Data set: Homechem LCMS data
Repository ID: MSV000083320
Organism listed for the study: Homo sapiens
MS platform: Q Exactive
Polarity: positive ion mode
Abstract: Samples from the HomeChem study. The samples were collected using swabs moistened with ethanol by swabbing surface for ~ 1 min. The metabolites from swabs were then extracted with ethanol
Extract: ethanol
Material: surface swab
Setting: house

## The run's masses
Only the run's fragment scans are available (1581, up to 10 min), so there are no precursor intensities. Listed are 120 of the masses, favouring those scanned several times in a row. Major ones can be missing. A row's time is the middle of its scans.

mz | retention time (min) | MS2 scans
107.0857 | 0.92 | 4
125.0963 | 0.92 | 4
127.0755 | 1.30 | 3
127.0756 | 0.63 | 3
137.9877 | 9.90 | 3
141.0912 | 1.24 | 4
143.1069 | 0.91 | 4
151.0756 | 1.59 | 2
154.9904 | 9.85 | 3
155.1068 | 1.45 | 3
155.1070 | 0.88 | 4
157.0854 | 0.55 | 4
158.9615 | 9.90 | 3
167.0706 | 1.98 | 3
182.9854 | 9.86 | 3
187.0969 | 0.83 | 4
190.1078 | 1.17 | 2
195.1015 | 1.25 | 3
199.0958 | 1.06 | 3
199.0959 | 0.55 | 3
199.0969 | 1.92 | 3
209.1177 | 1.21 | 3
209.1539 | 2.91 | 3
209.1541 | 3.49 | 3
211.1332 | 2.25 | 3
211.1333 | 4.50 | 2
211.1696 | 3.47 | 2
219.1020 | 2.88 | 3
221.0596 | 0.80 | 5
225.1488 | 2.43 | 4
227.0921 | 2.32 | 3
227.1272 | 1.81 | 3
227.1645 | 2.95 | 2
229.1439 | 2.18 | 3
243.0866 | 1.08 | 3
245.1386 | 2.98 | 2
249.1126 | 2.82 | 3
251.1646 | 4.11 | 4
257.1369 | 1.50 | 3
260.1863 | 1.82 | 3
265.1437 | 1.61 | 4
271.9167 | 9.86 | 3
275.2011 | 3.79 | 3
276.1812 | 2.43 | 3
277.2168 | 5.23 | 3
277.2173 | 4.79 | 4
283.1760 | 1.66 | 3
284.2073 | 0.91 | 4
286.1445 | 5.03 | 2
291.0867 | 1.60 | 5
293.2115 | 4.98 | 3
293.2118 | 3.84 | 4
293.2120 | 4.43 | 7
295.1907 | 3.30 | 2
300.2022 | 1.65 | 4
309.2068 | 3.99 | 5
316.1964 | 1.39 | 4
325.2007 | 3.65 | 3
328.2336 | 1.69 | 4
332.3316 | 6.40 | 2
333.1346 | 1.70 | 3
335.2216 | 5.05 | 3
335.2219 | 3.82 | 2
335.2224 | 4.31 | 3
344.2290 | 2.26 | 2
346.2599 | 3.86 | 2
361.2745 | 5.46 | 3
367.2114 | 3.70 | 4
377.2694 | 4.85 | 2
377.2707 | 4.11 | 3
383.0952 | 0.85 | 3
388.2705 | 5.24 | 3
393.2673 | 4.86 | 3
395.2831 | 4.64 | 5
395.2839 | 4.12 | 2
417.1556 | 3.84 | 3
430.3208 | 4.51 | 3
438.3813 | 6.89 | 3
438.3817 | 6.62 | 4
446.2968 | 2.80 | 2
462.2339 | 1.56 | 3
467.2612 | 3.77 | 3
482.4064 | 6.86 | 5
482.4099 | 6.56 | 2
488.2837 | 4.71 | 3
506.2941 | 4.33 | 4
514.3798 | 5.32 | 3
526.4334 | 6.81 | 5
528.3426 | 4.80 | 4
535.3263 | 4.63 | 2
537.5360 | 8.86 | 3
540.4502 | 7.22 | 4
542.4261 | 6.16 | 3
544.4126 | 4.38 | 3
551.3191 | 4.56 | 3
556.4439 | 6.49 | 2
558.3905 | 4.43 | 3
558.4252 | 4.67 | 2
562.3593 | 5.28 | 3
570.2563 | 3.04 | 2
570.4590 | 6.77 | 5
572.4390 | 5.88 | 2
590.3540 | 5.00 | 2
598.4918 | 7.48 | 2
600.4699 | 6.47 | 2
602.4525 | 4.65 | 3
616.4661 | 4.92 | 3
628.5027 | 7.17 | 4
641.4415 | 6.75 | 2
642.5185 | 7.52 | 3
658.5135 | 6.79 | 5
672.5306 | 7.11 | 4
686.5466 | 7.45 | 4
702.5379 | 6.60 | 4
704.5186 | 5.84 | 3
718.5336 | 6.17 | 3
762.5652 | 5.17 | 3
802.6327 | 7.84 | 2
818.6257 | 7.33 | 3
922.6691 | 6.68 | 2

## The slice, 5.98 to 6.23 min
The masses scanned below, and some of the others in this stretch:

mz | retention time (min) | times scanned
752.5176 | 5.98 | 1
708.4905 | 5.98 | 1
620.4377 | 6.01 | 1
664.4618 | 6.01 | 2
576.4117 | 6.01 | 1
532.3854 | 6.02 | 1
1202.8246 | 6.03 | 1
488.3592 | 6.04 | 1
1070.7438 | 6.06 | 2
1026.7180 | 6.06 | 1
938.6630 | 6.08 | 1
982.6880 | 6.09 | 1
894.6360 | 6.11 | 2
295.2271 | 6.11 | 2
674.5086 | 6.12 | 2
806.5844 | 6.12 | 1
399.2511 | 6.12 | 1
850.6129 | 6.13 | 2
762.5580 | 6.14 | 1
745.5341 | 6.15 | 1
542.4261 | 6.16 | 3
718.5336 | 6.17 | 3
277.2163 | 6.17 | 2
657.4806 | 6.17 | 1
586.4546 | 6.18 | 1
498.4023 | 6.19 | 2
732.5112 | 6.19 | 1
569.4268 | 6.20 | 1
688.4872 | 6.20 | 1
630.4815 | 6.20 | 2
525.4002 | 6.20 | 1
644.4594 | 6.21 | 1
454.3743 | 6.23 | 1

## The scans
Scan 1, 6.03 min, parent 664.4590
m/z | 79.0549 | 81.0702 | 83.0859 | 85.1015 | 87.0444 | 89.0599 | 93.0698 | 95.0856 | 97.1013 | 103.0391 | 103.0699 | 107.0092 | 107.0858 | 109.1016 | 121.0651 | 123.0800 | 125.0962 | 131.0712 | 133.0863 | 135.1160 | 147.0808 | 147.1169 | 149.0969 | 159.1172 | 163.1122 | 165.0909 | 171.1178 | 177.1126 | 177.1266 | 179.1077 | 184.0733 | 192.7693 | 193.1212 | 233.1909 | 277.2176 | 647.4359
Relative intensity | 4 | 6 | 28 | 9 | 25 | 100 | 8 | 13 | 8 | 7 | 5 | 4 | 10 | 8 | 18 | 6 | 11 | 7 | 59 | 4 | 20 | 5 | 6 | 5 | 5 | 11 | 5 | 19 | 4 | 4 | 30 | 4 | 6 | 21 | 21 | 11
Small ions: 163.1122 C11H15O+, 149.0969 C10H13O+, 147.1169 C11H15+, 133.0863 C6H13O3+, 131.0712 C6H11O3+, 121.0651 C8H9O+, 109.1016 C8H13+, 107.0858 C8H11+, 103.0391 C4H7O3+, 97.1013 C7H13+, 95.0856 C7H11+, 93.0698 C7H9+, 89.0599 C4H9O2+, 87.0444 C4H7O2+, 85.1015 C6H13+, 83.0859 C6H11+, 81.0702 C6H9+. Possible markers: 133.0863 (polyethylene glycol unit), 89.0599 (polyethylene glycol unit). No formula scored well. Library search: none.

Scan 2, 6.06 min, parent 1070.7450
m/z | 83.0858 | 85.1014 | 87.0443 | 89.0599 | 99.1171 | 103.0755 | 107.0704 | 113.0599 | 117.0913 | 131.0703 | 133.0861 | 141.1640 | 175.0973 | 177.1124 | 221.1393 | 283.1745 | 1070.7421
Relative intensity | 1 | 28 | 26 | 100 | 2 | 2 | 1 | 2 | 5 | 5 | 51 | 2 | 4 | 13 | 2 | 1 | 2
Ion C51H108NO21+, likely [M+NH4]+ of C51H104O21; structure open.
Fragment ions:
- m/z 1070.7421 precursor
- m/z 177.1124 C8H17O4+
- m/z 133.0861 C6H13O3+
- m/z 131.0703 C6H11O3+
- m/z 117.0913 C6H13O2+
- m/z 89.0599 C4H9O2+
- m/z 87.0443 C4H7O2+
- m/z 85.1014 C6H13+

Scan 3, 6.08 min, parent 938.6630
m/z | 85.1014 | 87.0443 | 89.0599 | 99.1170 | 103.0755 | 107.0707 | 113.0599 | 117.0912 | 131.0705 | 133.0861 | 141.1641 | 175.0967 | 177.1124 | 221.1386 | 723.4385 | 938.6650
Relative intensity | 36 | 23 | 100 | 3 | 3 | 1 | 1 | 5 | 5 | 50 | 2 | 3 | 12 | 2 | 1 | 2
[M+NH4]+ of C45H92O18; a weak lead is CCCCCCCCCCCOCCOCCOCCOCCOCCOCCOCCOCCOCCOCCOCCOCCOCCOCCOCCOCCOCCO or something close to it. Likely class: Organooxygen compounds.
Fragment ions:
- m/z 938.6650 precursor
- m/z 177.1124 C8H17O4+
- m/z 133.0861 C6H13O3+
- m/z 131.0705 C6H11O3+
- m/z 117.0912 C6H13O2+
- m/z 89.0599 C4H9O2+
- m/z 87.0443 C4H7O2+
- m/z 85.1014 C6H13+

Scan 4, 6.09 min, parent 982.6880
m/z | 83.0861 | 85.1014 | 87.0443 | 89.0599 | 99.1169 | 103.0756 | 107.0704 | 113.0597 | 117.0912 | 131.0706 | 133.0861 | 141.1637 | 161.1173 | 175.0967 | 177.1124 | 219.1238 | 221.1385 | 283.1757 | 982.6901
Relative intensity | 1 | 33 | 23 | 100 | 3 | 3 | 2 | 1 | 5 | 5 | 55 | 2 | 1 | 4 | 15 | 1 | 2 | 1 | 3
Ion C47H100NO19+, likely [M+NH4]+ of C47H96O19; structure open.
Fragment ions:
- m/z 982.6901 precursor
- m/z 177.1124 C8H17O4+
- m/z 133.0861 C6H13O3+
- m/z 131.0706 C6H11O3+
- m/z 117.0912 C6H13O2+
- m/z 89.0599 C4H9O2+
- m/z 87.0443 C4H7O2+
- m/z 85.1014 C6H13+
Possible structures for C47H96O19 [M+NH4]+ (probability):
- 0.44 CCCCCCCCCCCOCCOCCOCCOCCOCCOCCOCCOCCOCCOCCOCCOCCOCCOCCOCCOCCOCCOCCO
- 0.56 other

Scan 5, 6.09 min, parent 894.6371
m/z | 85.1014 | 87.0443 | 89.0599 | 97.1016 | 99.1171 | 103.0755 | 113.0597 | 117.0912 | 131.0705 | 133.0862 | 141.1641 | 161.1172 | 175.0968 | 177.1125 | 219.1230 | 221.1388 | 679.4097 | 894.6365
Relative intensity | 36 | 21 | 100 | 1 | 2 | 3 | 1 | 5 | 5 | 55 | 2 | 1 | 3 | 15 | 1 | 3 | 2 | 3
[M+NH4]+ of C43H88O17; a weak lead is CCCCCCCCCCCOCCOCCOCCOCCOCCOCCOCCOCCOCCOCCOCCOCCOCCOCCOCCOCCO or something close to it. Likely class: Organooxygen compounds.
Fragment ions:
- m/z 894.6365 precursor
- m/z 177.1125 C8H17O4+
- m/z 133.0862 C6H13O3+
- m/z 131.0705 C6H11O3+
- m/z 117.0912 C6H13O2+
- m/z 89.0599 C4H9O2+
- m/z 87.0443 C4H7O2+
- m/z 85.1014 C6H13+

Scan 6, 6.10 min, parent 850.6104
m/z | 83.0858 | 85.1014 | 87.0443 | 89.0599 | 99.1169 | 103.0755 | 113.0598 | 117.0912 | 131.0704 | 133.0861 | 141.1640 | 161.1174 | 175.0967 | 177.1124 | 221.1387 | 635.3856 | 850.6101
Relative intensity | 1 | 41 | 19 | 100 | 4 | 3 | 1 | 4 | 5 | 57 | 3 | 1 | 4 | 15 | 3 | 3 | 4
[M+NH4]+ of C41H84O16; a weak lead is CCCCCCCCCCCOCCOCCOCCOCCOCCOCCOCCOCCOCCOCCOCCOCCOCCOCCOCCO or something close to it. Likely class: Organooxygen compounds.
Fragment ions:
- m/z 850.6101 precursor
- m/z 177.1124 C8H17O4+
- m/z 133.0861 C6H13O3+
- m/z 131.0704 C6H11O3+
- m/z 117.0912 C6H13O2+
- m/z 89.0599 C4H9O2+
- m/z 87.0443 C4H7O2+
- m/z 85.1014 C6H13+
Possible structures for C41H84O16 [M+NH4]+ (probability):
- 0.40 CCCCCCCCCCCOCCOCCOCCOCCOCCOCCOCCOCCOCCOCCOCCOCCOCCOCCOCCO
- 0.60 other

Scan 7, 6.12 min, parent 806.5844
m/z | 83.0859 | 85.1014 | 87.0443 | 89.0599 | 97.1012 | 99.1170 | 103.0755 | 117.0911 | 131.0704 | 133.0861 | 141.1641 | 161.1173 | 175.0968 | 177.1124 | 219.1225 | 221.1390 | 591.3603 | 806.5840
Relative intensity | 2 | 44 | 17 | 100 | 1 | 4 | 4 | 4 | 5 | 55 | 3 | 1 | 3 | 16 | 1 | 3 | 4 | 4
Ion C39H84NO15+, likely [M+NH4]+ of C39H80O15; structure open. Likely class: Organooxygen compounds.
Fragment ions:
- m/z 806.5840 precursor
- m/z 591.3603 C26H55O14+
- m/z 177.1124 C8H17O4+
- m/z 133.0861 C6H13O3+
- m/z 131.0704 C6H11O3+
- m/z 117.0911 C6H13O2+
- m/z 89.0599 C4H9O2+
- m/z 87.0443 C4H7O2+
- m/z 85.1014 C6H13+

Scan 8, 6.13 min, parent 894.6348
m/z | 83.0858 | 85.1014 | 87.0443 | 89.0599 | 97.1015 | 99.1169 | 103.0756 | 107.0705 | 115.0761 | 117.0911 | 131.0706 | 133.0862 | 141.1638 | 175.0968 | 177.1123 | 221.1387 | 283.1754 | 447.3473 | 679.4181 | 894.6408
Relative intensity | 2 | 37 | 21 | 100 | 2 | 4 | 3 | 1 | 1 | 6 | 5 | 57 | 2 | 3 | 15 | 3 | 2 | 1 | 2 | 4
Likely CCCCCCCCCCCOCCOCCOCCOCCOCCOCCOCCOCCOCCOCCOCCOCCOCCOCCOCCOCCO or a close isomer (C43H88O17, [M+NH4]+). Likely class: Organooxygen compounds.
Fragment ions:
- m/z 894.6408 precursor
- m/z 177.1123 C8H17O4+
- m/z 133.0862 C6H13O3+
- m/z 131.0706 C6H11O3+
- m/z 117.0911 C6H13O2+
- m/z 89.0599 C4H9O2+
- m/z 87.0443 C4H7O2+
- m/z 85.1014 C6H13+

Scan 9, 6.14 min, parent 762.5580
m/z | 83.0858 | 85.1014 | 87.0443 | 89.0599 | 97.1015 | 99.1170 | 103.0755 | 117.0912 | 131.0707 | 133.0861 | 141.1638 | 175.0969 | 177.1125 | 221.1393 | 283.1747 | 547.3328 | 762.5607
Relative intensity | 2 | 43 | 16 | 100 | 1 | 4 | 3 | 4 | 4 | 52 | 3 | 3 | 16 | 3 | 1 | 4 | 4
Ion formula probably C37H80NO14+. Likely class: Organooxygen compounds.
Fragment ions:
- m/z 762.5607 precursor
- m/z 547.3328 C24H51O13+
- m/z 177.1125 C8H17O4+
- m/z 133.0861 C6H13O3+
- m/z 117.0912 C6H13O2+
- m/z 89.0599 C4H9O2+
- m/z 87.0443 C4H7O2+
- m/z 85.1014 C6H13+
Possible structures for C37H76O14 [M+NH4]+ (probability):
- 0.12 CCCCCCCCCCOCC(C)OCCOCCOCCOCCOCCOCCOCCOCCOCCOCCOCCOCCO (in silico)
- 0.03 CCCCCCCCCCCOCCOCCOCCOCCOCCOCCOCCOCCOCCOCCOCCOCCOCCO
- 0.85 other

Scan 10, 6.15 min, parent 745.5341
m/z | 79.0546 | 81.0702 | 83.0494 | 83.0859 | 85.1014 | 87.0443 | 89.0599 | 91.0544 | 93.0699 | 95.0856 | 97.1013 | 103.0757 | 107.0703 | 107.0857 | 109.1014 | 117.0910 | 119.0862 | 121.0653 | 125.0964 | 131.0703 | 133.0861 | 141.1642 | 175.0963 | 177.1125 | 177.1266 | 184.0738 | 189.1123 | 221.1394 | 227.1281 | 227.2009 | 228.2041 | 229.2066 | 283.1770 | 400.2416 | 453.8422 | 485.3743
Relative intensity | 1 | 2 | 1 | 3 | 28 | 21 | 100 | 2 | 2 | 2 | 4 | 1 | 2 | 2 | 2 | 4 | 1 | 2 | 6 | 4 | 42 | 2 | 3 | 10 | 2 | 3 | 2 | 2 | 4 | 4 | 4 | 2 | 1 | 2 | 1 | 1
Ion formula probably C37H77O14+. Another ion of the same compound would help confirm this.
Fragment ions:
- m/z 227.2009 C14H27O2+
- m/z 177.1125 C8H17O4+
- m/z 133.0861 C6H13O3+
- m/z 131.0703 C6H11O3+
- m/z 125.0964 C8H13O+
- m/z 117.0910 C6H13O2+
- m/z 89.0599 C4H9O2+
- m/z 87.0443 C4H7O2+
- m/z 85.1014 C6H13+

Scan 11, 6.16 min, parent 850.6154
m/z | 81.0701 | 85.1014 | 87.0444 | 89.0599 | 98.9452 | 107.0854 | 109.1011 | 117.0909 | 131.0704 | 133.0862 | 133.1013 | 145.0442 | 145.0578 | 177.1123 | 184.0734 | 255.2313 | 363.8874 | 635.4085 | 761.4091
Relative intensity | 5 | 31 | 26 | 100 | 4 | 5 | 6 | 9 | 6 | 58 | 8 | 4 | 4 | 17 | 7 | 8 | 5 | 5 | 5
[M+NH4]+ of C41H84O16; a weak lead is CCCCCCCCCCCOCCOCCOCCOCCOCCOCCOCCOCCOCCOCCOCCOCCOCCOCCOCCO or something close to it. Likely class: Organooxygen compounds.
Fragment ions:
- m/z 255.2313 C16H31O2+
- m/z 177.1123 C8H17O4+
- m/z 133.1013 C10H13+
- m/z 133.0862 C6H13O3+
- m/z 131.0704 C6H11O3+
- m/z 117.0909 C6H13O2+
- m/z 109.1011 C8H13+
- m/z 107.0854 C8H11+
- m/z 89.0599 C4H9O2+
- m/z 87.0444 C4H7O2+
- m/z 85.1014 C6H13+
- m/z 81.0701 C6H9+
Possible structures for C41H84O16 [M+NH4]+ (probability):
- 0.40 CCCCCCCCCCCOCCOCCOCCOCCOCCOCCOCCOCCOCCOCCOCCOCCOCCOCCOCCO
- 0.60 other

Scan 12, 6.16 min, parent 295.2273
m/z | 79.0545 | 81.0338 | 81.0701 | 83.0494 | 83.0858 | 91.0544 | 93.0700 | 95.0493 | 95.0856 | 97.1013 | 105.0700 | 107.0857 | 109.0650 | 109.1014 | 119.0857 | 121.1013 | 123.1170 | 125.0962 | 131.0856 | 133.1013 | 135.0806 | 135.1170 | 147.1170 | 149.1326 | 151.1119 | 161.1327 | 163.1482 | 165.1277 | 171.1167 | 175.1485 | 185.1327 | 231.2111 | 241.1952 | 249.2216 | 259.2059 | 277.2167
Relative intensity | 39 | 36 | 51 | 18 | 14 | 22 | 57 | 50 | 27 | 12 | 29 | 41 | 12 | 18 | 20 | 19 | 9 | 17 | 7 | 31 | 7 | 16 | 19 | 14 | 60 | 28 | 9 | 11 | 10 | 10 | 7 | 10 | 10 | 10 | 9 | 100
Ion C18H31O3+, likely [M+H]+ of C18H30O3; structure open. Likely class: Fatty Acyls.
Fragment ions:
- m/z 277.2167 C18H29O2+ loss of H2O
- m/z 259.2059 C18H27O+ loss of 2 H2O
- m/z 249.2216 C17H29O+ loss of CH2O2
- m/z 241.1952 C18H25+ loss of 3 H2O
- m/z 231.2111 C17H27+ loss of CH2O2 + H2O
- m/z 175.1485 C13H19+ loss of C5H12O3
- m/z 165.1277 C11H17O+ loss of C7H14O2
- m/z 163.1482 C12H19+ loss of C6H12O3
- m/z 161.1327 C12H17+ loss of C6H14O3
- m/z 151.1119 C10H15O+ loss of C8H16O2
- m/z 149.1326 C11H17+ loss of C7H14O3
- m/z 147.1170 C11H15+ loss of C7H16O3
- m/z 135.1170 C10H15+ loss of C8H16O3
- m/z 135.0806 C9H11O+ loss of C9H20O2
- m/z 133.1013 C10H13+ loss of C8H18O3
- m/z 131.0856 C10H11+
- m/z 125.0962 C8H13O+ loss of C10H18O2
- m/z 123.1170 C9H15+ loss of C9H16O3
- m/z 121.1013 C9H13+ loss of C9H18O3
- m/z 119.0857 C9H11+ loss of C9H20O3
- m/z 109.1014 C8H13+ loss of C10H18O3
- m/z 109.0650 C7H9O+ loss of C11H22O2
- m/z 107.0857 C8H11+ loss of C10H20O3
- m/z 105.0700 C8H9+ loss of C10H22O3
- m/z 97.1013 C7H13+ loss of C11H18O3
- m/z 95.0856 C7H11+
- m/z 95.0493 C6H7O+
- m/z 93.0700 C7H9+
- m/z 91.0544 C7H7+
- m/z 83.0858 C6H11+
- m/z 83.0494 C5H7O+
- m/z 81.0701 C6H9+
- m/z 81.0338 C5H5O+
- m/z 79.0545 C6H7+

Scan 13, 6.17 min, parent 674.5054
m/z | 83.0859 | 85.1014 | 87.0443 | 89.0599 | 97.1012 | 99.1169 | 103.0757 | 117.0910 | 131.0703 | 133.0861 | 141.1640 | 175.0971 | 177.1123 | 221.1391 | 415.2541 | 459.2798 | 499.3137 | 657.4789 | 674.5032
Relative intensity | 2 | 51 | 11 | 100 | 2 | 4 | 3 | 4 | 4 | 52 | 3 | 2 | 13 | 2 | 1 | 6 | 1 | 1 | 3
[M+NH4]+ of C33H68O12; a weak lead is CCCCCCCCCCCOCCOCCOCCOCCOCCOCCOCCOCCOCCOCCOCCO or something close to it. Likely class: Organooxygen compounds.
Fragment ions:
- m/z 674.5032 precursor
- m/z 459.2798 C20H43O11+
- m/z 177.1123 C8H17O4+
- m/z 133.0861 C6H13O3+
- m/z 117.0910 C6H13O2+
- m/z 99.1169 C7H15+
- m/z 89.0599 C4H9O2+
- m/z 87.0443 C4H7O2+
- m/z 85.1014 C6H13+

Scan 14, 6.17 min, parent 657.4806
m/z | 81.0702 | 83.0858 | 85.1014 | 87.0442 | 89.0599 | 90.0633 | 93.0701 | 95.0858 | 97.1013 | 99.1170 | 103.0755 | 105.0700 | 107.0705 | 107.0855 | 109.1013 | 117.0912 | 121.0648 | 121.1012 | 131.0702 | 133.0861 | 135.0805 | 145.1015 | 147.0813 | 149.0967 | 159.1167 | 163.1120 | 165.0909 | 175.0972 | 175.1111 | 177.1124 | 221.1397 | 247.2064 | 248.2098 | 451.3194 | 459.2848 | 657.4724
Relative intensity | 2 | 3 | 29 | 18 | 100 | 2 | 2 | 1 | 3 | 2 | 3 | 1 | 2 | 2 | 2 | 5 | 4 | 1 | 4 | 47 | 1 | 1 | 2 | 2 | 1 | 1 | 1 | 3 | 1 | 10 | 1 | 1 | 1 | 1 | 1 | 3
Appears at about the same time as scan 13, and together they fit one molecule, C33H68O12, as [M+NH4]+ there and [M+H]+ here. [M+H]+ of C33H68O12; a weak lead is CCCCCCCCCCCOCCOCCOCCOCCOCCOCCOCCOCCOCCOCCOCCO or something close to it. Likely class: Organooxygen compounds.
Fragment ions:
- m/z 657.4724 precursor
- m/z 177.1124 C8H17O4+
- m/z 133.0861 C6H13O3+
- m/z 121.0648 C8H9O+
- m/z 117.0912 C6H13O2+
- m/z 89.0599 C4H9O2+
- m/z 87.0442 C4H7O2+
- m/z 85.1014 C6H13+

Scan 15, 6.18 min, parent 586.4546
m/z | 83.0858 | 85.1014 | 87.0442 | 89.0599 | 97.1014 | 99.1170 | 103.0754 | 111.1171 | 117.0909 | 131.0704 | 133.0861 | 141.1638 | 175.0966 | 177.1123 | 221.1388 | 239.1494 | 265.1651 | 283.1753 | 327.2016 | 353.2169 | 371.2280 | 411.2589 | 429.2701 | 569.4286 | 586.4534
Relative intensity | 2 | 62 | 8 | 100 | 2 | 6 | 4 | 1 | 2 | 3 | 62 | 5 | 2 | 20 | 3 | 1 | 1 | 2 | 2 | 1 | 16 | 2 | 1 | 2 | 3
[M+NH4]+ of C29H60O10; a weak lead is CCCCCCCCCCCOCCOCCOCCOCCOCCOCCOCCOCCOCCO or something close to it. Likely class: Organooxygen compounds.
Fragment ions:
- m/z 586.4534 precursor
- m/z 371.2280 C16H35O9+
- m/z 177.1123 C8H17O4+
- m/z 141.1638 C10H21+
- m/z 133.0861 C6H13O3+
- m/z 103.0754 C5H11O2+
- m/z 99.1170 C7H15+
- m/z 89.0599 C4H9O2+
- m/z 87.0442 C4H7O2+
- m/z 85.1014 C6H13+

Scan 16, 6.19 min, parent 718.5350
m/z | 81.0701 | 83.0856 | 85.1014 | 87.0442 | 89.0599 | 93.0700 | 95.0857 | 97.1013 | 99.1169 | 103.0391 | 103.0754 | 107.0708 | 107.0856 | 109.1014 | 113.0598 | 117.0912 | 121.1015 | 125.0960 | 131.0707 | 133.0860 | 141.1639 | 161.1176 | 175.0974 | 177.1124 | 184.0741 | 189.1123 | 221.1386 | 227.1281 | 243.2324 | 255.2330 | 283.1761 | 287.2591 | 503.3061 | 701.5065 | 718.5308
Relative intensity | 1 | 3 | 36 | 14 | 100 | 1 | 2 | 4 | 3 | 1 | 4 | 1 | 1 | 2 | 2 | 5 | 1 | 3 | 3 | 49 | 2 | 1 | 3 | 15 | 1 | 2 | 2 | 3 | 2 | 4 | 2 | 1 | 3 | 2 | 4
[M+NH4]+ of C35H72O13; a weak lead is CCCCCCCCCCCOCCOCCOCCOCCOCCOCCOCCOCCOCCOCCOCCOCCO or something close to it. A better scan would help confirm this.
Fragment ions:
- m/z 718.5308 precursor
- m/z 255.2330 C16H31O2+
- m/z 177.1124 C8H17O4+
- m/z 133.0860 C6H13O3+
- m/z 117.0912 C6H13O2+
- m/z 103.0754 C5H11O2+
- m/z 89.0599 C4H9O2+
- m/z 87.0442 C4H7O2+
- m/z 85.1014 C6H13+

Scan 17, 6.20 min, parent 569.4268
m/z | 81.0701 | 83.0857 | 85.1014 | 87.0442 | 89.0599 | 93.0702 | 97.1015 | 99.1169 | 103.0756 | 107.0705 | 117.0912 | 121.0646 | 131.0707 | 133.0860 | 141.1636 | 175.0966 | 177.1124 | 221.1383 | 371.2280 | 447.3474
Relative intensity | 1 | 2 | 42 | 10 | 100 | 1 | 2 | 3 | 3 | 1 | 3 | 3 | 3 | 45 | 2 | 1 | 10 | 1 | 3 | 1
Comes out with scan 15, and together they fit one molecule, C29H60O10, as [M+NH4]+ there and [M+H]+ here. [M+H]+ of C29H60O10; a weak lead is CCCCCCCCCCCOCCOCCOCCOCCOCCOCCOCCOCCOCCO or something close to it. Likely class: Organooxygen compounds.
Fragment ions:
- m/z 177.1124 C8H17O4+
- m/z 133.0860 C6H13O3+
- m/z 89.0599 C4H9O2+
- m/z 87.0442 C4H7O2+
- m/z 85.1014 C6H13+

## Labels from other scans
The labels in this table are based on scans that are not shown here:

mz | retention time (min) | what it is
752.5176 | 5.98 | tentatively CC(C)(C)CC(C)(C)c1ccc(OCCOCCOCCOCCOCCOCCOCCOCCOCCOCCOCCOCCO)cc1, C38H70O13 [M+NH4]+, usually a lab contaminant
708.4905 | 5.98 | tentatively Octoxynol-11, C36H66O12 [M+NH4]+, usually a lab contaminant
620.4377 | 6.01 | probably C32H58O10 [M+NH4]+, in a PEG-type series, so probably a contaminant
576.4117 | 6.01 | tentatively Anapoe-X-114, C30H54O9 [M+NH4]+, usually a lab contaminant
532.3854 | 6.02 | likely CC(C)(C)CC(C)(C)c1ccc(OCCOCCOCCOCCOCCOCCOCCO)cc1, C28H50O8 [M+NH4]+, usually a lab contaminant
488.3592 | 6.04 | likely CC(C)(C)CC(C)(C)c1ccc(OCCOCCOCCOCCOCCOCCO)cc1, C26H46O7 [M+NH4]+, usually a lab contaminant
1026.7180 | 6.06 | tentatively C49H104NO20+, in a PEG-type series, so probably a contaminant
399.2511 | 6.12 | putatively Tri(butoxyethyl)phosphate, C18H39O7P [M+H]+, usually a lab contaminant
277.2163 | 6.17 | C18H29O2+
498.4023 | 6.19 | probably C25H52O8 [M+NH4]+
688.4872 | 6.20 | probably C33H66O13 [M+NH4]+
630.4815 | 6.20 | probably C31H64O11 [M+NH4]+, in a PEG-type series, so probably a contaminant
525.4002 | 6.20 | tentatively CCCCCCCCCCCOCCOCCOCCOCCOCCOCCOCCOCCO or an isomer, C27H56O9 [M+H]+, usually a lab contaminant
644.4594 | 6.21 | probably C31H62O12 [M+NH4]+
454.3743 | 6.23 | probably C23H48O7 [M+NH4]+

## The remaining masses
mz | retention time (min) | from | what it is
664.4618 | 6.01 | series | likely a PEG-type polymer or detergent, in a series 44.026 Da apart in neutral mass
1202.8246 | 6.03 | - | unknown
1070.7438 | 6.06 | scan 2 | probably C51H104O21 [M+NH4]+, in a PEG-type series, so probably a contaminant
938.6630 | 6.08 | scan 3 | tentatively CCCCCCCCCCCOCCOCCOCCOCCOCCOCCOCCOCCOCCOCCOCCOCCOCCOCCOCCOCCOCCO or an isomer, C45H92O18 [M+NH4]+, usually a lab contaminant
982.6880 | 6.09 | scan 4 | probably C47H96O19 [M+NH4]+, in a PEG-type series, so probably a contaminant
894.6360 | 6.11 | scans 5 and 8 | likely CCCCCCCCCCCOCCOCCOCCOCCOCCOCCOCCOCCOCCOCCOCCOCCOCCOCCOCCOCCO or an isomer, C43H88O17 [M+NH4]+, usually a lab contaminant
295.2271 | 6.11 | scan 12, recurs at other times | probably C18H30O3 [M+H]+ (perhaps background, or a peak's tail)
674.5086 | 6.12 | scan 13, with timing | probably [M+NH4]+ of the molecule that gives 657.4806 (C33H68O12), usually a lab contaminant
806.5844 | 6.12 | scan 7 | probably C39H80O15 [M+NH4]+, in a PEG-type series, so probably a contaminant
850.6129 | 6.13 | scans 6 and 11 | tentatively CCCCCCCCCCCOCCOCCOCCOCCOCCOCCOCCOCCOCCOCCOCCOCCOCCOCCOCCO or an isomer, C41H84O16 [M+NH4]+, usually a lab contaminant
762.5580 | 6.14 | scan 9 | tentatively C37H80NO14+, in a PEG-type series, so probably a contaminant
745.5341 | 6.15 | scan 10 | tentatively C37H77O14+
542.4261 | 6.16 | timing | probably [M+NH4]+ of the molecule that gives 525.4002 (tentatively CCCCCCCCCCCOCCOCCOCCOCCOCCOCCOCCOCCO or an isomer), usually a lab contaminant
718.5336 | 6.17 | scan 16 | tentatively CCCCCCCCCCCOCCOCCOCCOCCOCCOCCOCCOCCOCCOCCOCCOCCO or an isomer, C35H72O13 [M+NH4]+, usually a lab contaminant
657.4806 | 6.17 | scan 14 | tentatively CCCCCCCCCCCOCCOCCOCCOCCOCCOCCOCCOCCOCCOCCOCCO or an isomer, C33H68O12 [M+H]+, usually a lab contaminant
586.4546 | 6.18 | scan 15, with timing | probably [M+NH4]+ of the molecule that gives 569.4268 (tentatively CCCCCCCCCCCOCCOCCOCCOCCOCCOCCOCCOCCOCCO or an isomer), usually a lab contaminant
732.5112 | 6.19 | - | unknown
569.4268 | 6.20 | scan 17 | tentatively CCCCCCCCCCCOCCOCCOCCOCCOCCOCCOCCOCCOCCO or an isomer, C29H60O10 [M+H]+, usually a lab contaminant

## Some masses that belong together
- At 6.17 min, 2 masses probably come from one molecule, tentatively CCCCCCCCCCCOCCOCCOCCOCCOCCOCCOCCOCCOCCOCCOCCO or an isomer (C33H68O12), usually a lab contaminant: 657.4806 [M+H]+ and 674.5086 [M+NH4]+.
- At 6.20 min, 2 masses probably come from one molecule, tentatively CCCCCCCCCCCOCCOCCOCCOCCOCCOCCOCCOCCOCCO or an isomer (C29H60O10), usually a lab contaminant: 569.4268 [M+H]+ and 586.4546 [M+NH4]+.
- At 6.20 min, 2 masses probably come from one molecule, tentatively CCCCCCCCCCCOCCOCCOCCOCCOCCOCCOCCOCCO or an isomer (C27H56O9), usually a lab contaminant: 525.4002 [M+H]+ and 542.4261 [M+NH4]+.